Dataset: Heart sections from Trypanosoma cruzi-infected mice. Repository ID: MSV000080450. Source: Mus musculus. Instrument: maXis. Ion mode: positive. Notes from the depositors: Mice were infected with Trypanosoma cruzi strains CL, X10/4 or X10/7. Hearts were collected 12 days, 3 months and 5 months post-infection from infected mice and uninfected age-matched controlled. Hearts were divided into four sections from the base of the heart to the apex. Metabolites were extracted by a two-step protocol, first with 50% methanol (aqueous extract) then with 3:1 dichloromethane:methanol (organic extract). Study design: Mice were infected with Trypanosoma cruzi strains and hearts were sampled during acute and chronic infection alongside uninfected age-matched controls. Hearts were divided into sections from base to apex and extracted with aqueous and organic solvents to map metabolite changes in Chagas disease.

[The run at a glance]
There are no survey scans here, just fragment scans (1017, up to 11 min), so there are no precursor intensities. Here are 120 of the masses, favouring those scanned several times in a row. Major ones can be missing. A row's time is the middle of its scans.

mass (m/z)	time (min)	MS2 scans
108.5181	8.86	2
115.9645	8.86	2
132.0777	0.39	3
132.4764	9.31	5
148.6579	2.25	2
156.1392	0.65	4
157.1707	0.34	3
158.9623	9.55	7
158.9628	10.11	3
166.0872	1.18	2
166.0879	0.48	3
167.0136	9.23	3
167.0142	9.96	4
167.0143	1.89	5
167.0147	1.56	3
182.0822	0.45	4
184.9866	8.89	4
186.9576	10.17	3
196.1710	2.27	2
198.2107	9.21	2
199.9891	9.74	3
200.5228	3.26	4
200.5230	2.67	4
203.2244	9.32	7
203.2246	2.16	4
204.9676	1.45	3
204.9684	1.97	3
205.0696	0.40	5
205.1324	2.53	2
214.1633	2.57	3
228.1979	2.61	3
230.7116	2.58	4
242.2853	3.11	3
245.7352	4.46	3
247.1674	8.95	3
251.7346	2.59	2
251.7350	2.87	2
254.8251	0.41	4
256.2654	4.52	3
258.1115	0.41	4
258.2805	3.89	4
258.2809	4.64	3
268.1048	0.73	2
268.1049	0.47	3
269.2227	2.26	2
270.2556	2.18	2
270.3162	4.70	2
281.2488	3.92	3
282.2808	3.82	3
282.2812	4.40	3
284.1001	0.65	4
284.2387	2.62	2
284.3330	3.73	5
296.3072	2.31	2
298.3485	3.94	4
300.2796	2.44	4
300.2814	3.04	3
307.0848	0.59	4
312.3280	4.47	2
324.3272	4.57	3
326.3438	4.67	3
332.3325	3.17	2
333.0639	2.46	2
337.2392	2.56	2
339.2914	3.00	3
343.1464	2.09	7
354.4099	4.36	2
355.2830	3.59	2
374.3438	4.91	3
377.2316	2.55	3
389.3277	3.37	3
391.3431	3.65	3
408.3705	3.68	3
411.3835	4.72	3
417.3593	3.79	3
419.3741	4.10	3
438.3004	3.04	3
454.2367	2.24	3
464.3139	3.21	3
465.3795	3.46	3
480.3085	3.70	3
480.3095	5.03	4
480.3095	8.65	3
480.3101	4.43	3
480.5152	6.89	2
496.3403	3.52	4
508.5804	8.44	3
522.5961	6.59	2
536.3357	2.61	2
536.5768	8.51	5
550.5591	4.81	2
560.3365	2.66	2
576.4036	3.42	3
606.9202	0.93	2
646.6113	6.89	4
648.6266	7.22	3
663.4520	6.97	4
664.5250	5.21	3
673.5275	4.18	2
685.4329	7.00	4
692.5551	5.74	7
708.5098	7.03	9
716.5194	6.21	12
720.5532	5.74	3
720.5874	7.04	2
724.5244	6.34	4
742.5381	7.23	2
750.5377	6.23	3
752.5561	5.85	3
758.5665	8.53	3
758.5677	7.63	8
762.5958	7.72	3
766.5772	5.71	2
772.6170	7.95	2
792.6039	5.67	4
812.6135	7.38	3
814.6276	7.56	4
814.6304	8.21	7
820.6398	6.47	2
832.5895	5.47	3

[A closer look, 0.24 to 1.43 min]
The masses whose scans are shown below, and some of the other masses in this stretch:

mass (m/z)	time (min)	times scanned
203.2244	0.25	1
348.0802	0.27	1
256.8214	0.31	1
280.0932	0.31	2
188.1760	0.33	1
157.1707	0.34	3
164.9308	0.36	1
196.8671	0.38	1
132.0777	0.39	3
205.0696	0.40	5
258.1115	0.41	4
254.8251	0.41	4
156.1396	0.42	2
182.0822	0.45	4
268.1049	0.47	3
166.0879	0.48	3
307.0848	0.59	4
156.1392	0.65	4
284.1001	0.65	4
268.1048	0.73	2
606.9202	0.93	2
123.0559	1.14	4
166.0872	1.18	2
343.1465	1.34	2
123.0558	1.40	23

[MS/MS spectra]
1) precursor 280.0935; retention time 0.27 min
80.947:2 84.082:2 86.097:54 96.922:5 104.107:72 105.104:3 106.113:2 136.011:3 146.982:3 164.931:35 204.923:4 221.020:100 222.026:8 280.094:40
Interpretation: [M+Na]+ of C8H20NO6P: Glycero-3-phosphocholine, C[N+](C)(C)CCOP(=O)([O-])OCC(O)CO. Confidence 0.95. Class: Glycerophospholipids.
Fragment ions:
- 86.097 C5H12N+
- 104.107 C5H14NO+ choline
- 221.020 C5H11NaO6P+ loss of C3H9N
- 280.094 C8H20NNaO6P+ precursor
Possible structures for C8H20NO6P [M+Na]+ (probability):
- Glycero-3-phosphocholine, C[N+](C)(C)CCOP(=O)([O-])OCC(O)CO 0.95
- something else 0.05

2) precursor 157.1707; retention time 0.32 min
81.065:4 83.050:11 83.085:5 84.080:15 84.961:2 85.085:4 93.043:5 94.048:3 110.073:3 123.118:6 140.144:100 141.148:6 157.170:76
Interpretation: Likely formula C9H20N2 ([M+H]+, ion C9H21N2+). A better scan would help confirm this. Confidence 0.84.
Fragment ions:
- 83.085 C6H11+ loss of C3H10N2
- 84.080 C5H10N+ loss of C4H11N
- 140.144 C9H18N+ loss of NH3
- 157.170 C9H21N2+ precursor
Possible structures for C9H20N2 [M+H]+ (probability):
- 4-Amino-2,2,6,6-tetramethylpyridine, CC1(C)CC(N)CC(C)(C)N1 0.13
- something else 0.87

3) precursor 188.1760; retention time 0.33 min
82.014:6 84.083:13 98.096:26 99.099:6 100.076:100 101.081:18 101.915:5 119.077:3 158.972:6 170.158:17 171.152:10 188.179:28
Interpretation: Likely formula C9H21N3O ([M+H]+, ion C9H22N3O+). Confidence 0.94.
Fragment ions:
- 84.083 C5H10N+
- 98.096 C6H12N+ loss of C3H10N2O
- 100.076 C5H10NO+ loss of C4H12N2

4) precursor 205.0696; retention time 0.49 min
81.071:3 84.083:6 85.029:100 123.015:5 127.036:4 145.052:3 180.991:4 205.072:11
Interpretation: [M+Na]+ of C6H14O6; probably Mannitol, OCC(O)C(O)C(O)C(O)CO or a near isomer. Confidence 0.84. Class: Organooxygen compounds.
Fragment ions:
- 85.029 C4H5O2+

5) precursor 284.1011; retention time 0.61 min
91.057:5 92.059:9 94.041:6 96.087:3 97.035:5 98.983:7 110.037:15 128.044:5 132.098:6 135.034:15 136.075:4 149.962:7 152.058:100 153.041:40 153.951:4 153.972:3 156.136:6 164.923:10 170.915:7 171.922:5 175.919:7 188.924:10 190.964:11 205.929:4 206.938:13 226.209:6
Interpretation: Likely formula C10H13N5O5 ([M+H]+, ion C10H14N5O5+). A better scan would help confirm this. Confidence 0.85.
Fragment ions:
- 94.041 C4H4N3+
- 128.044 C4H6N3O2+
- 136.075 C8H10NO+
- 153.041 C5H5N4O2+
Possible structures for C10H13N5O5 [M+H]+ (probability):
- Guanosine, Nc1nc2c(ncn2C2OC(CO)C(O)C2O)c(=O)[nH]1 0.21
- 7-beta-Ribofuranosylguanine, Nc1nc2ncn(C3OC(CO)C(O)C3O)c2c(=O)[nH]1 0.09
- Crotonoside, Nc1nc(O)nc2c1ncn2C1OC(CO)C(O)C1O 0.03
- something else 0.67

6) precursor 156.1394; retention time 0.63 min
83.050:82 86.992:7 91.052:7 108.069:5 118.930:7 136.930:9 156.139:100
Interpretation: Tentative composition C9H18NO+. Confidence 0.82.
Fragment ions:
- 83.050 C5H7O+ loss of C4H11N
- 156.139 C9H18NO+ precursor

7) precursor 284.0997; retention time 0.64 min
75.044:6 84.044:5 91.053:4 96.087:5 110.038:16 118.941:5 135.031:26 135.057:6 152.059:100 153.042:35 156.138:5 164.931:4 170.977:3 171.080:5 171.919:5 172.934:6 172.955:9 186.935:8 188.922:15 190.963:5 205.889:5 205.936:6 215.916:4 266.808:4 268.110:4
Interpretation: Tentative composition C10H14N5O5+. A better scan would help confirm this. Confidence 0.75.
Fragment ions:
- 75.044 C3H7O2+
- 84.044 C4H6NO+
- 91.053 C7H7+
- 135.057 C7H7N2O+
- 153.042 C5H5N4O2+
Possible structures for C10H13N5O5 [M+H]+ (probability):
- Guanosine, Nc1nc2c(ncn2C2OC(CO)C(O)C2O)c(=O)[nH]1 0.19
- 7-beta-Ribofuranosylguanine, Nc1nc2ncn(C3OC(CO)C(O)C3O)c2c(=O)[nH]1 0.08
- something else 0.73

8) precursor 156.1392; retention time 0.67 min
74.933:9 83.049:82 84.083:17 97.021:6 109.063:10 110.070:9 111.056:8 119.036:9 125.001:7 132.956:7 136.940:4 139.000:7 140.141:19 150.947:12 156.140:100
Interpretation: Likely formula C9H17NO ([M+H]+, ion C9H18NO+). A better scan would help confirm this. Confidence 0.77.
Fragment ions:
- 83.049 C5H7O+ loss of C4H11N
- 84.083 C5H10N+ loss of C4H8O
- 156.140 C9H18NO+ precursor
Possible structures for C9H17NO [M+H]+ (probability):
- 3-methyl-N-(2-methylpropyl)but-2-enamide, CC(C)=CC(=O)NCC(C)C 0.35
- N-(2-methylpropyl)-2-methylbutenamide, CC=C(C)C(=O)NCC(C)C 0.03
- something else 0.62

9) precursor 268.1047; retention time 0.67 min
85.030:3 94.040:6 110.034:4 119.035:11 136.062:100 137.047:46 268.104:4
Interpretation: Likely Adenosine, Nc1ncnc2c1ncn2C1OC(CO)C(O)C1O (C10H13N5O4, [M+H]+). Confidence 0.83. Class: Purine nucleosides.
Fragment ions:
- 94.040 C4H4N3+
- 110.034 C4H4N3O+
- 136.062 C5H6N5+ protonated adenine
- 137.047 C5H5N4O+
- 268.104 C10H14N5O4+ precursor
Possible structures for C10H13N5O4 [M+H]+ (probability):
- Adenosine, Nc1ncnc2c1ncn2C1OC(CO)C(O)C1O 0.83
- something else 0.17

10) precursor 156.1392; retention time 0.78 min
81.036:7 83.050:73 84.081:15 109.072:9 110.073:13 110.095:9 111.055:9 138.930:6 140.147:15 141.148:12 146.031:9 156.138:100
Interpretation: Likely formula C9H17NO ([M+H]+, ion C9H18NO+). Confidence 0.70.
Fragment ions:
- 83.050 C5H7O+ loss of C4H11N
- 84.081 C5H10N+ loss of C4H8O
- 110.095 C7H12N+ loss of C2H6O
- 156.138 C9H18NO+ precursor
Possible structures for C9H17NO [M+H]+ (probability):
- Triacetonamine, CC1(C)CC(=O)CC(C)(C)N1 0.29
- something else 0.71

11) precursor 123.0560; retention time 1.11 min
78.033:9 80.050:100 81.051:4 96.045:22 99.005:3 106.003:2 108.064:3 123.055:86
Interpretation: Likely Nicotinamide, NC(=O)c1cccnc1 (C6H6N2O, [M+H]+). Confidence 0.74. Class: Pyridines and derivatives. A better scan would help confirm this.
Fragment ions:
- 78.033 C5H4N+ loss of CH3NO
- 80.050 C5H6N+ loss of HNCO
- 96.045 C5H6NO+ loss of HCN
- 123.055 C6H7N2O+ precursor
Possible structures for C6H6N2O [M+H]+ (probability):
- Nicotinamide, NC(=O)c1cccnc1 0.74
- something else 0.26

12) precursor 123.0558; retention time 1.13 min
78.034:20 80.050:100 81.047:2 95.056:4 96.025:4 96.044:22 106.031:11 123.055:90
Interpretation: Likely Nicotinamide, NC(=O)c1cccnc1 (C6H6N2O, [M+H]+). Confidence 0.89. Class: Pyridines and derivatives.
Fragment ions:
- 78.034 C5H4N+ loss of CH3NO
- 80.050 C5H6N+ loss of HNCO
- 96.044 C5H6NO+ loss of HCN
- 106.031 C6H4NO+ loss of NH3
- 123.055 C6H7N2O+ precursor
Possible structures for C6H6N2O [M+H]+ (probability):
- Nicotinamide, NC(=O)c1cccnc1 0.89
- something else 0.11

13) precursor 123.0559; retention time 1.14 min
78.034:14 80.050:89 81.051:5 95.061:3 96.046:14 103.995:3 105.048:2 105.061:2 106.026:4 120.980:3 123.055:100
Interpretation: Likely Nicotinamide, NC(=O)c1cccnc1 (C6H6N2O, [M+H]+). Confidence 0.90. Class: Pyridines and derivatives.
Fragment ions:
- 78.034 C5H4N+ loss of CH3NO
- 80.050 C5H6N+ loss of HNCO
- 96.046 C5H6NO+ loss of HCN
- 123.055 C6H7N2O+ precursor
Possible structures for C6H6N2O [M+H]+ (probability):
- Nicotinamide, NC(=O)c1cccnc1 0.90
- something else 0.10

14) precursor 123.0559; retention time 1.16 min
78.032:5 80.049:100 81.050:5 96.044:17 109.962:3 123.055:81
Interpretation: Likely Nicotinamide, NC(=O)c1cccnc1 (C6H6N2O, [M+H]+). A better scan would help confirm this. Confidence 0.72.
Fragment ions:
- 80.049 C5H6N+ loss of HNCO
- 96.044 C5H6NO+ loss of HCN
- 123.055 C6H7N2O+ precursor
Possible structures for C6H6N2O [M+H]+ (probability):
- Nicotinamide, NC(=O)c1cccnc1 0.72
- something else 0.28

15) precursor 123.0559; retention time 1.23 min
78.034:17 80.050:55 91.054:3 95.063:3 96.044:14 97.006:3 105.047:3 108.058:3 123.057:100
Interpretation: Likely Nicotinamide, NC(=O)c1cccnc1 (C6H6N2O, [M+H]+). Confidence 0.74. Class: Pyridines and derivatives. A better scan would help confirm this.
Fragment ions:
- 78.034 C5H4N+ loss of CH3NO
- 80.050 C5H6N+ loss of HNCO
- 96.044 C5H6NO+ loss of HCN
- 123.057 C6H7N2O+ precursor
Possible structures for C6H6N2O [M+H]+ (probability):
- Nicotinamide, NC(=O)c1cccnc1 0.74
- something else 0.26

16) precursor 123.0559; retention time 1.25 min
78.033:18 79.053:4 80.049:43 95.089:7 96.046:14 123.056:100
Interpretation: Likely Nicotinamide, NC(=O)c1cccnc1 (C6H6N2O, [M+H]+). Confidence 0.81. Class: Pyridines and derivatives. A better scan would help confirm this.
Fragment ions:
- 78.033 C5H4N+ loss of CH3NO
- 80.049 C5H6N+ loss of HNCO
- 96.046 C5H6NO+ loss of HCN
- 123.056 C6H7N2O+ precursor
Possible structures for C6H6N2O [M+H]+ (probability):
- Nicotinamide, NC(=O)c1cccnc1 0.81
- something else 0.19

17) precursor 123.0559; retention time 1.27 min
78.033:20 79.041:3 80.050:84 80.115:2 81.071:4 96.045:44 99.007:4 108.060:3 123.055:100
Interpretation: Likely Nicotinamide, NC(=O)c1cccnc1 (C6H6N2O, [M+H]+). Confidence 0.76. Class: Pyridines and derivatives. A better scan would help confirm this.
Fragment ions:
- 78.033 C5H4N+ loss of CH3NO
- 80.050 C5H6N+ loss of HNCO
- 96.045 C5H6NO+ loss of HCN
- 123.055 C6H7N2O+ precursor
Possible structures for C6H6N2O [M+H]+ (probability):
- Nicotinamide, NC(=O)c1cccnc1 0.76
- something else 0.24

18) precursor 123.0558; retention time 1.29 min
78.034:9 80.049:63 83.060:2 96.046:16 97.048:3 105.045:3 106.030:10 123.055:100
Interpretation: Likely Nicotinamide, NC(=O)c1cccnc1 (C6H6N2O, [M+H]+). Confidence 0.90. Class: Pyridines and derivatives.
Fragment ions:
- 78.034 C5H4N+ loss of CH3NO
- 80.049 C5H6N+ loss of HNCO
- 96.046 C5H6NO+ loss of HCN
- 105.045 C6H5N2+ loss of H2O
- 106.030 C6H4NO+ loss of NH3
- 123.055 C6H7N2O+ precursor
Possible structures for C6H6N2O [M+H]+ (probability):
- Nicotinamide, NC(=O)c1cccnc1 0.90
- something else 0.10

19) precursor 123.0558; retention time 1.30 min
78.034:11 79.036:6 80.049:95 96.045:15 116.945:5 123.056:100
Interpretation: Likely Nicotinamide, NC(=O)c1cccnc1 (C6H6N2O, [M+H]+). Confidence 0.79. Class: Pyridines and derivatives. A better scan would help confirm this.
Fragment ions:
- 78.034 C5H4N+ loss of CH3NO
- 80.049 C5H6N+ loss of HNCO
- 96.045 C5H6NO+ loss of HCN
- 123.056 C6H7N2O+ precursor
Possible structures for C6H6N2O [M+H]+ (probability):
- Nicotinamide, NC(=O)c1cccnc1 0.79
- something else 0.21

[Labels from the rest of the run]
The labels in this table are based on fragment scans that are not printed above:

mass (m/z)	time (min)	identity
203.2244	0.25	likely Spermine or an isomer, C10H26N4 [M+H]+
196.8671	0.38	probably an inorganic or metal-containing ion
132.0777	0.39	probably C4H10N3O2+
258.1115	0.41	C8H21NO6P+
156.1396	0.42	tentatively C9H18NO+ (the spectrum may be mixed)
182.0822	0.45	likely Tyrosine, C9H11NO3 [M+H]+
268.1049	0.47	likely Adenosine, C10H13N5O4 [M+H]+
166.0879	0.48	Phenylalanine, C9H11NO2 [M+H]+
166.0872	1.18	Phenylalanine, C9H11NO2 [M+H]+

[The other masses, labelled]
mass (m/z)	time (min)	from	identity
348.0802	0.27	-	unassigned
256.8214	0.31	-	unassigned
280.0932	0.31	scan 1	Glycero-3-phosphocholine, C8H20NO6P [M+Na]+
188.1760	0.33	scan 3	probably C9H21N3O [M+H]+
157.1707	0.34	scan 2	probably C9H20N2 [M+H]+
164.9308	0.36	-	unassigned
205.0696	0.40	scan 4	likely Mannitol or an isomer, C6H14O6 [M+Na]+
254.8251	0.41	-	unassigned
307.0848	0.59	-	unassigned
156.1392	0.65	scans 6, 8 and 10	probably C9H17NO [M+H]+
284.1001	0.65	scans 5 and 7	probably C10H13N5O5 [M+H]+
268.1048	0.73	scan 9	likely Adenosine, C10H13N5O4 [M+H]+
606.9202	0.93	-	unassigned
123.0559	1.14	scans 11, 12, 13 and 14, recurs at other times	likely Nicotinamide, C6H6N2O [M+H]+ (perhaps background, or a peak's tail)
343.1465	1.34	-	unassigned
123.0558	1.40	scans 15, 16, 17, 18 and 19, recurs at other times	likely Nicotinamide, C6H6N2O [M+H]+ (perhaps background, or a peak's tail)